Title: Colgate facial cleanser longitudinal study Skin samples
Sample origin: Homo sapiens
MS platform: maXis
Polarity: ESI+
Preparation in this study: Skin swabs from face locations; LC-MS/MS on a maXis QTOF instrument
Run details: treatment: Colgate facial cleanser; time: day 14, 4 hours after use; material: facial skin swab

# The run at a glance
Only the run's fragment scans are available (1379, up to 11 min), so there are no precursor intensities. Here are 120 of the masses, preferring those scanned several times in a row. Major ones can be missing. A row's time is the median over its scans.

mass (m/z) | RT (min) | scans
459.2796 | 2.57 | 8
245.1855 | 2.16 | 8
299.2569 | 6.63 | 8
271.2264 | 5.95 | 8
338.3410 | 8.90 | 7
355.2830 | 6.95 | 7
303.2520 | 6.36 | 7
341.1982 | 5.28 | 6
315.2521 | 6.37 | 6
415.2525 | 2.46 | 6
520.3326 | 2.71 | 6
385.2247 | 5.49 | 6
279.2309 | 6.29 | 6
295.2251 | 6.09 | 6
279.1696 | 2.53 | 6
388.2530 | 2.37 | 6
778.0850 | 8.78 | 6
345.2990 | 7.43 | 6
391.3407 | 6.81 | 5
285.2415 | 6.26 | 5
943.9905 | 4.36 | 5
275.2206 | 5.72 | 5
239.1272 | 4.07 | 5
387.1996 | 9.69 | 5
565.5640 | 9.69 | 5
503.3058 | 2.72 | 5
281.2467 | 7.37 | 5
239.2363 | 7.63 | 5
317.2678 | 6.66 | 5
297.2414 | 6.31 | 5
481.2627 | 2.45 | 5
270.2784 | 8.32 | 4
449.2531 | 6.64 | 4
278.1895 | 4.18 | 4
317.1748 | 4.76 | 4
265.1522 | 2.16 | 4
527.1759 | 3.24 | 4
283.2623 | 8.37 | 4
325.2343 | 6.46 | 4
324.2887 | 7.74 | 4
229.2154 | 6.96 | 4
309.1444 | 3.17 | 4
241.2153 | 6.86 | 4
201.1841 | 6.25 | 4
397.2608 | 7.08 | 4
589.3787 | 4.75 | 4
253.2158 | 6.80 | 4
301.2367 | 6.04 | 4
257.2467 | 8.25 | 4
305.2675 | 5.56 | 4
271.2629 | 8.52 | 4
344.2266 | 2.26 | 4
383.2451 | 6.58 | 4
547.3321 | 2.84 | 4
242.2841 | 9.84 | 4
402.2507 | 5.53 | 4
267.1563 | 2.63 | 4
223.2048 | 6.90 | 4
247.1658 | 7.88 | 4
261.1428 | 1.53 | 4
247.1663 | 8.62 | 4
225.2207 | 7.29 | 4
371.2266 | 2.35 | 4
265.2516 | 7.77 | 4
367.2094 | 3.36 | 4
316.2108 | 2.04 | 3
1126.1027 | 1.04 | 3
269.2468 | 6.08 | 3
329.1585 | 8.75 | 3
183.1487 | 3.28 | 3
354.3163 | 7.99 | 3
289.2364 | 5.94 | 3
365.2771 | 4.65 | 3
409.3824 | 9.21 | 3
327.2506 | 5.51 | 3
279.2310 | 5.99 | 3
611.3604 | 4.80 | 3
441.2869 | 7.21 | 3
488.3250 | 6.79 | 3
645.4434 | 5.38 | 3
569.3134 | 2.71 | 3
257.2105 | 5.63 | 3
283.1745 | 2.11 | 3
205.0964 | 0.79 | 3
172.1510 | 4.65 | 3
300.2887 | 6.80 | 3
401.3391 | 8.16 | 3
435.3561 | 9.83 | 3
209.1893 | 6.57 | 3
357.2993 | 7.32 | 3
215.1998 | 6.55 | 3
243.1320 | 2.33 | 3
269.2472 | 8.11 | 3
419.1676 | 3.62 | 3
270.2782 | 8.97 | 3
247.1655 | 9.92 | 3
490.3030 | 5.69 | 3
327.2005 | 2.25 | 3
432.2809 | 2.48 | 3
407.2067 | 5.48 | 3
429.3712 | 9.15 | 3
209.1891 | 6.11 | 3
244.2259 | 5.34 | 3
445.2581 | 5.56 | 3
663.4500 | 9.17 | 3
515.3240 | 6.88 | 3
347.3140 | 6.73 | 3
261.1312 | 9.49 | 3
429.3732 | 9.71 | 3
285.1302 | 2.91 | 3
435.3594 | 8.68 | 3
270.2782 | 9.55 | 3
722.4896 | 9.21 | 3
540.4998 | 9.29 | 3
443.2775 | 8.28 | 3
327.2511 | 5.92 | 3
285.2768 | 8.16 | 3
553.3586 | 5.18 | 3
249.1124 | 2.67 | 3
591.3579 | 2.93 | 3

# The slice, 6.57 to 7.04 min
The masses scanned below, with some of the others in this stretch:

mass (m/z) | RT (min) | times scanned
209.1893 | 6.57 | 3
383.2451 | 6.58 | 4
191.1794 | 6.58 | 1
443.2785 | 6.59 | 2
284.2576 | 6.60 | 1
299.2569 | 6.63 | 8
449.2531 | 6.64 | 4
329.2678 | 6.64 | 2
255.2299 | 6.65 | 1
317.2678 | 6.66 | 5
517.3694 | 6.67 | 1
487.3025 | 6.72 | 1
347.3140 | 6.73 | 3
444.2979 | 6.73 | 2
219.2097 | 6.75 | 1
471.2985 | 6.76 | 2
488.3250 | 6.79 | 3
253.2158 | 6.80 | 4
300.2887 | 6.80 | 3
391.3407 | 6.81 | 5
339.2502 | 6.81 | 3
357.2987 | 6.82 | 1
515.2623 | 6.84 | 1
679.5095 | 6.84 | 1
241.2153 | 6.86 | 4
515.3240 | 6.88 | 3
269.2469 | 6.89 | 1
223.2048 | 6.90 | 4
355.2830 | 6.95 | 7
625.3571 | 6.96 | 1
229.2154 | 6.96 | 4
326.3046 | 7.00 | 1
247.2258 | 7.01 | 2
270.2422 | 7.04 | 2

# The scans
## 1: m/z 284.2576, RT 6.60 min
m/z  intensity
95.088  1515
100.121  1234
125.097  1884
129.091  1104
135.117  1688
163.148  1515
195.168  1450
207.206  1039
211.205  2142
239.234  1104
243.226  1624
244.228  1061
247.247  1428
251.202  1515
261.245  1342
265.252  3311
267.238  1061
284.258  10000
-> The ion is C17H34NO2+. Much of the strong signal is not assigned to this ion.

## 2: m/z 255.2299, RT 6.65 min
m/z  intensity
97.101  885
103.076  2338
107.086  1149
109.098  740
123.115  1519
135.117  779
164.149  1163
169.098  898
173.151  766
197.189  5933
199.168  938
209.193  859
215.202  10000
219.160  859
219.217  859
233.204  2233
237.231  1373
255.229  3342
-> Tentative composition C16H31O2+.
Annotated peaks:
97.101: C7H13+
103.076: C5H11O2+
107.086: C8H11+
135.117: C10H15+
197.189: C13H25O+
199.168: C12H23O2+
215.202: C13H27O2+
255.229: precursor

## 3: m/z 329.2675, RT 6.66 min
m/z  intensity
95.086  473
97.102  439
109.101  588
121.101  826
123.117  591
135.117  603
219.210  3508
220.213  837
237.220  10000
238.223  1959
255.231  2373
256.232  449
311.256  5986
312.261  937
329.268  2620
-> Likely the lipid MG 16:1 (C19H36O4, [M+H]+).
Annotated peaks:
95.086: C7H11+
97.102: C7H13+
109.101: C8H13+
121.101: C9H13+
123.117: C9H15+
135.117: C10H15+
219.210: C16H27+
237.220: C16H29O+
255.231: C16H31O2+
311.256: C19H35O3+
329.268: precursor

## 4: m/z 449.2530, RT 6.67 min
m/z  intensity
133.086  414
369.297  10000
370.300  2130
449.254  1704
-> [M+Na]+ of C20H42O7S; probably 2-[2-(2-tetradecoxyethoxy)ethoxy]ethyl hydrogen sulfate, CCCCCCCCCCCCCCOCCOCCOCCOS(=O)(=O)O or a near isomer. Likely class: Organic sulfuric acids and derivatives.
Annotated peaks:
133.086: C6H13O3+
369.297: C20H42NaO4+
449.254: precursor

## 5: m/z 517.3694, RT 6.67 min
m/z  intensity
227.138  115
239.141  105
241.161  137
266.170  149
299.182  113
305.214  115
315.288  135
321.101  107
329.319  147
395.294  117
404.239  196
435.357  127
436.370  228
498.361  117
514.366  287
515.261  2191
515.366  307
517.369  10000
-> The ion is C26H54NaO8+. This ion alone may not settle the call.

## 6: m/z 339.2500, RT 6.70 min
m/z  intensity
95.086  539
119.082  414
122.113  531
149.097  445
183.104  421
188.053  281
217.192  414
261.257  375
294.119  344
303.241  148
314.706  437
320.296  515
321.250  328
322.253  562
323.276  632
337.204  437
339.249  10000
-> Tentative composition C18H36NaO4+. A better scan would help confirm this.

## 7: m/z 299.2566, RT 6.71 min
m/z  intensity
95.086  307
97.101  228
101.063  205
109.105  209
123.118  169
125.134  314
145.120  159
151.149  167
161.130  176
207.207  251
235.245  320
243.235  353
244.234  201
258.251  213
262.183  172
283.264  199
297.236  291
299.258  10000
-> Tentative composition C18H35O3+.

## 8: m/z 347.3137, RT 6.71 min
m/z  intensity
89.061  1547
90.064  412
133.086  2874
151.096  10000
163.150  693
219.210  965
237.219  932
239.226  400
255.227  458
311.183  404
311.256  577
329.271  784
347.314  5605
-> C20H43O4+; most likely C20H42O4 as [M+H]+. No structure assigned. A better scan would help confirm this.
Chance of each structure for C20H42O4 [M+H]+:
2-[2-(2-tetradecoxyethoxy)ethoxy]ethanol, CCCCCCCCCCCCCCOCCOCCOCCO 0.31
1-[2-[2-(2-hexoxyethoxy)ethoxy]ethoxy]octane, CCCCCCCCOCCOCCOCCOCCCCCC 0.05
2-[2-(2-tetradecan-5-yloxyethoxy)ethoxy]ethanol, CCCCCCCCCC(CCCC)OCCOCCOCCO 0.03
2-[2-(2-tetradecan-7-yloxyethoxy)ethoxy]ethanol, CCCCCCCC(CCCCCC)OCCOCCOCCO 0.03
something else 0.58
Annotated peaks:
151.096: C6H15O4+
347.314: precursor

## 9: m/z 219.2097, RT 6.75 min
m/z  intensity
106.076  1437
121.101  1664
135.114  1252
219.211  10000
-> The ion is C16H27+. Possibly formed in the source.

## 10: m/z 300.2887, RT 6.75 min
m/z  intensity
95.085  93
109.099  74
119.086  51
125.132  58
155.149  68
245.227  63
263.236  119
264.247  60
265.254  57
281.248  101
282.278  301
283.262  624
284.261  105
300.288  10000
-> C18H38NO2+; most likely C18H37NO2 as [M+H]+. No structure assigned.
Chance of each structure for C18H37NO2 [M+H]+:
Palmitoylethanolamide, CCCCCCCCCCCCCCCC(=O)NCCO 0.20
N-(3-hydroxypropyl)pentadecanamide, CCCCCCCCCCCCCCC(=O)NCCCO 0.04
something else 0.76
Annotated peaks:
95.085: C7H11+
119.086: C9H11+
125.132: C9H17+
265.254: C18H33O+
282.278: C18H36NO+
283.262: C18H35O2+
300.288: precursor

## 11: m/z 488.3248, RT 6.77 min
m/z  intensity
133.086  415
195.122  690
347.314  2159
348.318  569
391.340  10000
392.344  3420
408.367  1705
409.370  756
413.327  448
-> Tentatively CCCCCCCCCCCCCCOCCOCCOCCOCCOS(=O)(=O)O or a related isomer (C22H46O8S, [M+NH4]+). Likely class: Organic sulfuric acids and derivatives.
Annotated peaks:
133.086: C6H13O3+
195.122: C8H19O5+
347.314: C20H43O4+
391.340: C22H47O5+

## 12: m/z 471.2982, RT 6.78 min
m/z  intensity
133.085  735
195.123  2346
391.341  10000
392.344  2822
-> Comes out with scan 11, and the two masses fit one molecule, C22H46O8S, as [M+NH4]+ there and [M+H]+ here. [M+H]+ of C22H46O8S; probably CCCCCCCCCCCCCCOCCOCCOCCOCCOS(=O)(=O)O or a near isomer. Likely class: Organic sulfuric acids and derivatives.
Annotated peaks:
133.085: C6H13O3+
195.123: C8H19O5+
391.341: C22H47O5+

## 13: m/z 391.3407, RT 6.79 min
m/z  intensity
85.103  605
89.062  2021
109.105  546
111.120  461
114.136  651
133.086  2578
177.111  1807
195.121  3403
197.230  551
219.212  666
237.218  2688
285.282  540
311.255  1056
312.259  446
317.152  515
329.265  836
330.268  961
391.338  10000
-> Tentative composition C22H47O5+.

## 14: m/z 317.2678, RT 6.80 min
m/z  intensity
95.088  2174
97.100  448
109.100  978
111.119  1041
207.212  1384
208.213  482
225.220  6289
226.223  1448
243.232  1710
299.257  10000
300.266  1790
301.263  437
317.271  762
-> Likely the lipid MG 15:0 (C18H36O4, [M+H]+).
Annotated peaks:
97.100: C7H13+
109.100: C8H13+
225.220: C15H29O+
243.232: C15H31O2+
299.257: C18H35O3+
317.271: precursor

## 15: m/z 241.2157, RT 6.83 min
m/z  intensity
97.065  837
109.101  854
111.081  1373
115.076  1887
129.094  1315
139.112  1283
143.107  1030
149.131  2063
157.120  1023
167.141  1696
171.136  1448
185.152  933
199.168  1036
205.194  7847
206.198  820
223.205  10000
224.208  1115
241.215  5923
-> C15H29O2+; most likely C15H28O2 as [M+H]+. No structure assigned.
Annotated peaks:
97.065: C6H9O+
109.101: C8H13+
111.081: C7H11O+
115.076: C6H11O2+
139.112: C9H15O+
143.107: C8H15O2+
171.136: C10H19O2+
185.152: C11H21O2+
199.168: C12H23O2+
205.194: C15H25+
223.205: C15H27O+
241.215: precursor

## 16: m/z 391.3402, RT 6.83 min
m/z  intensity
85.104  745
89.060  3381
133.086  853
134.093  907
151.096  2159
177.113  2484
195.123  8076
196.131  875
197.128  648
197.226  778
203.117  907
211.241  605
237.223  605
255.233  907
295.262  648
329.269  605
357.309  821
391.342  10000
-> C22H47O5+; most likely C22H46O5 as [M+H]+. No structure assigned.
Chance of each structure for C22H46O5 [M+H]+:
2-[2-[2-(2-tetradecoxyethoxy)ethoxy]ethoxy]ethanol, CCCCCCCCCCCCCCOCCOCCOCCOCCO 0.38
2-[2-[2-(2-tetradecan-6-yloxyethoxy)ethoxy]ethoxy]ethanol, CCCCCCCCC(CCCCC)OCCOCCOCCOCCO 0.08
1-[2-[2-[2-(2-hexoxyethoxy)ethoxy]ethoxy]ethoxy]octane, CCCCCCCCOCCOCCOCCOCCOCCCCCC 0.06
2-[2-[2-(2-tetradecan-7-yloxyethoxy)ethoxy]ethoxy]ethanol, CCCCCCCC(CCCCCC)OCCOCCOCCOCCO 0.06
1-[2-[2-[2-(2-heptoxyethoxy)ethoxy]ethoxy]ethoxy]heptane, CCCCCCCOCCOCCOCCOCCOCCCCCCC 0.05
something else 0.37
Annotated peaks:
151.096: C6H15O4+
195.123: C8H19O5+
197.226: C14H29+
211.241: C15H31+
295.262: C19H35O2+
329.269: C19H37O4+
391.342: precursor

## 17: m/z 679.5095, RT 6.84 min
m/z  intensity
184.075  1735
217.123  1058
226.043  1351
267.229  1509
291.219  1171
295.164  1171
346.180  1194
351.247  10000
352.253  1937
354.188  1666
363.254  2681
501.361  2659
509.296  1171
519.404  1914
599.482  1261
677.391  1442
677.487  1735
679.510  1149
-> A weak lead: MG 16:1, C19H36O4, [2M+Na]+. This ion alone may not settle the call.
Annotated peaks:
217.123: C14H17O2+
351.247: C19H36NaO4+
363.254: C22H35O4+
519.404: C30H56NaO5+
679.510: precursor

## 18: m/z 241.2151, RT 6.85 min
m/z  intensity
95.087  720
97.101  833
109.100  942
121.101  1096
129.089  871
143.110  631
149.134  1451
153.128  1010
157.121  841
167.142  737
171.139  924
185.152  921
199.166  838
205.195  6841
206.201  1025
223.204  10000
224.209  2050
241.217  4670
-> C15H29O2+; most likely C15H28O2 as [M+H]+. No structure assigned.
Annotated peaks:
97.101: C7H13+
109.100: C8H13+
121.101: C9H13+
153.128: C10H17O+
157.121: C9H17O2+
167.142: C11H19O+
185.152: C11H21O2+
205.195: C15H25+
223.204: C15H27O+
241.217: precursor

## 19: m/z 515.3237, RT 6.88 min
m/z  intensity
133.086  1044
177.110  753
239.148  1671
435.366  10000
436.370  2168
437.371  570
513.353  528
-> Tentatively CCCCCCCCCCCCCCOCCOCCOCCOCCOCCOS(=O)(=O)O or a related isomer (C24H50O9S, [M+H]+). Likely class: Organic sulfuric acids and derivatives.
Annotated peaks:
133.086: C6H13O3+
435.366: C24H51O6+

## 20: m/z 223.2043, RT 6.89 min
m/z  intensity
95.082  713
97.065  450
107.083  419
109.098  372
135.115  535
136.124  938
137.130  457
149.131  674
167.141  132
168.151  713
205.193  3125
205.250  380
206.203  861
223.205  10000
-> Elutes with scan 15, and the two masses fit one molecule, C15H28O2, as [M+H]+ there and [M+H-H2O]+ here. The ion is then C15H27O+.
Annotated peaks:
97.065: C6H9O+
149.131: C11H17+
205.193: C15H25+
223.205: precursor

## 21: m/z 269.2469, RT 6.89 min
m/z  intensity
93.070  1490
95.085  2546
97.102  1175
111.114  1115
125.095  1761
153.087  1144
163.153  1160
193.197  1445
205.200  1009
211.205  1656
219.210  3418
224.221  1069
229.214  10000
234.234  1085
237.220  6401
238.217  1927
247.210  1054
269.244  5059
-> Neutral losses: CH4O to 237.220. Small ions: 97.102 C7H13+, 95.085 C7H11+.

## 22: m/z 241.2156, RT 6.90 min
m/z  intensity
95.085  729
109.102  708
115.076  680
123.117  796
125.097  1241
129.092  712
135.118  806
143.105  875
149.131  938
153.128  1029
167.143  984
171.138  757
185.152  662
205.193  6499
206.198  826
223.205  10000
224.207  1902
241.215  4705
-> C15H29O2+; most likely C15H28O2 as [M+H]+. No structure assigned.
Annotated peaks:
95.085: C7H11+
109.102: C8H13+
115.076: C6H11O2+
123.117: C9H15+
125.097: C8H13O+
129.092: C7H13O2+
143.105: C8H15O2+
153.128: C10H17O+
167.143: C11H19O+
171.138: C10H19O2+
205.193: C15H25+
223.205: C15H27O+
241.215: precursor

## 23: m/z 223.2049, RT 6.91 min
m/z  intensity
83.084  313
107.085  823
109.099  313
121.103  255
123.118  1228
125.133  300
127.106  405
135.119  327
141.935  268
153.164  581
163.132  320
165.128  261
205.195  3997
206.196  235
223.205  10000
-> Elutes with scan 15, and together they fit one molecule, C15H28O2, as [M+H]+ there and [M+H-H2O]+ here. So this ion is probably C15H27O+.
Chance of each structure for C15H26O [M+H]+:
Guaiol(-), CC1CCC(C(C)(C)O)CC2=C1CCC2C 0.43
CC1=CCC2C(C)(C)CCCC2(C)C1(C)O 0.04
2,2,6,9-tetramethyl-octahydro-1H-2,4a-methanonapthalen-8-ol, CC12CCC3(C1)C(C)(C)CCCC3(C)C2O 0.03
something else 0.50
Annotated peaks:
107.085: C8H11+
125.133: C9H17+
153.164: C11H21+
165.128: C11H17O+
205.195: C15H25+
223.205: precursor

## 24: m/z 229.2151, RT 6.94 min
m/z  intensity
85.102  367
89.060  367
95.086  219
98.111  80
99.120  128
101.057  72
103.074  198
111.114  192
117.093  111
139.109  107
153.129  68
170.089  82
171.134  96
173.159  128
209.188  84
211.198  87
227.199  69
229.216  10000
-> C14H29O2+; most likely C14H28O2 as [M+H]+. No structure assigned.

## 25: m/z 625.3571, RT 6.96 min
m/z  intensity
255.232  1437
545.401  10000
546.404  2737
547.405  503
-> Tentatively CCCCCCCCCCCCCCOCCOCCOCCOCCOCCOCCOCCOS(=O)(=O)O or a related isomer (C28H58O11S, [M+Na]+). Likely class: Organic sulfuric acids and derivatives.
Annotated peaks:
255.232: C16H31O2+
545.401: C28H58NaO8+

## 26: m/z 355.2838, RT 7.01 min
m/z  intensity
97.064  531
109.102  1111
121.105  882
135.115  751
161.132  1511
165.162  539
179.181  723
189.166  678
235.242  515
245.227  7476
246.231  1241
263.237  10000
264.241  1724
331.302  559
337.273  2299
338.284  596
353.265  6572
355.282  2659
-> [M+H]+ of C21H38O4. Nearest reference: MG 18:2; the fit is partial. Compound class: monoacylglycerol.
Annotated peaks:
97.064: C6H9O+
109.102: C8H13+
135.115: C10H15+
161.132: C12H17+
165.162: C12H21+
179.181: C13H23+
245.227: C18H29+
263.237: C18H31O+
337.273: C21H37O3+
355.282: precursor

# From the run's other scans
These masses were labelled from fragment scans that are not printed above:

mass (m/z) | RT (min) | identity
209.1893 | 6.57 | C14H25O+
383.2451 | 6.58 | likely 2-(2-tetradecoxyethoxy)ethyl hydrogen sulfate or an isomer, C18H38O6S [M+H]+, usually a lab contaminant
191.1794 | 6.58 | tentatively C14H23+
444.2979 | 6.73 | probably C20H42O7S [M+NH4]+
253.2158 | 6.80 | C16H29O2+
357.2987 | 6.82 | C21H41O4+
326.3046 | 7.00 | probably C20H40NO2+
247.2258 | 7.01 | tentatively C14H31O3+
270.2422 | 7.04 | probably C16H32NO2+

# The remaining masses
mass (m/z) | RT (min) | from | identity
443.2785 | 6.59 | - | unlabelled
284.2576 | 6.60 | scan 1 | probably C17H34NO2+ (the spectrum may be mixed)
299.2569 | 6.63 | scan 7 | tentatively C18H35O3+
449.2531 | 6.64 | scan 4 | likely 2-[2-(2-tetradecoxyethoxy)ethoxy]ethyl hydrogen sulfate or an isomer, C20H42O7S [M+Na]+, usually a lab contaminant
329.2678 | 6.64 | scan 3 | likely MG 16:1, C19H36O4 [M+H]+
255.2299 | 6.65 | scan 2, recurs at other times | tentatively C16H31O2+ (perhaps background, or a peak's tail)
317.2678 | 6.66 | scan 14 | likely MG 15:0, C18H36O4 [M+H]+
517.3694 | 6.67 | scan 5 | probably C26H54NaO8+
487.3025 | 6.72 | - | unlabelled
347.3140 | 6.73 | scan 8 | probably C20H42O4 [M+H]+
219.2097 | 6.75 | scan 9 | probably C16H27+
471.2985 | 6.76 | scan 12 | likely CCCCCCCCCCCCCCOCCOCCOCCOCCOS(=O)(=O)O or an isomer, C22H46O8S [M+H]+, usually a lab contaminant
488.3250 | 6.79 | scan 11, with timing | probably [M+NH4]+ of the molecule that gives 471.2985 (likely CCCCCCCCCCCCCCOCCOCCOCCOCCOS(=O)(=O)O or an isomer), usually a lab contaminant
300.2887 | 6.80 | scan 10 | probably C18H37NO2 [M+H]+
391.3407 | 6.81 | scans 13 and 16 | probably C22H46O5 [M+H]+
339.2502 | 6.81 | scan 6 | tentatively C18H36NaO4+
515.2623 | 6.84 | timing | probably [M+2Na-H]+ of the molecule that gives 471.2985 (likely CCCCCCCCCCCCCCOCCOCCOCCOCCOS(=O)(=O)O or an isomer), usually a lab contaminant
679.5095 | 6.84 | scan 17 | tentatively MG 16:1, C19H36O4 [2M+Na]+
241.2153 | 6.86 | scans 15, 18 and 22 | probably C15H28O2 [M+H]+
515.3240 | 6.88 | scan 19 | tentatively CCCCCCCCCCCCCCOCCOCCOCCOCCOCCOS(=O)(=O)O or an isomer, C24H50O9S [M+H]+, usually a lab contaminant
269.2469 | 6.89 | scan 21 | unlabelled
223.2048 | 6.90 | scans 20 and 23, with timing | probably [M+H-H2O]+ of the molecule that gives 241.2153 (C15H28O2)
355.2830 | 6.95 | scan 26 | tentatively MG 18:2 or an isomer, C21H38O4 [M+H]+
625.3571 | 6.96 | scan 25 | tentatively CCCCCCCCCCCCCCOCCOCCOCCOCCOCCOCCOCCOS(=O)(=O)O or an isomer, C28H58O11S [M+Na]+, usually a lab contaminant
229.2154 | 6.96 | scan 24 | probably C14H28O2 [M+H]+

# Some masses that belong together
- At 6.76 min, 3 masses probably come from one molecule, likely CCCCCCCCCCCCCCOCCOCCOCCOCCOS(=O)(=O)O or an isomer (C22H46O8S), usually a lab contaminant: 471.2985 [M+H]+, 488.3250 [M+NH4]+ and 515.2623 [M+2Na-H]+.
- At 6.86 min, 2 masses probably come from one molecule, C15H28O2: 241.2153 [M+H]+ and 223.2048 [M+H-H2O]+.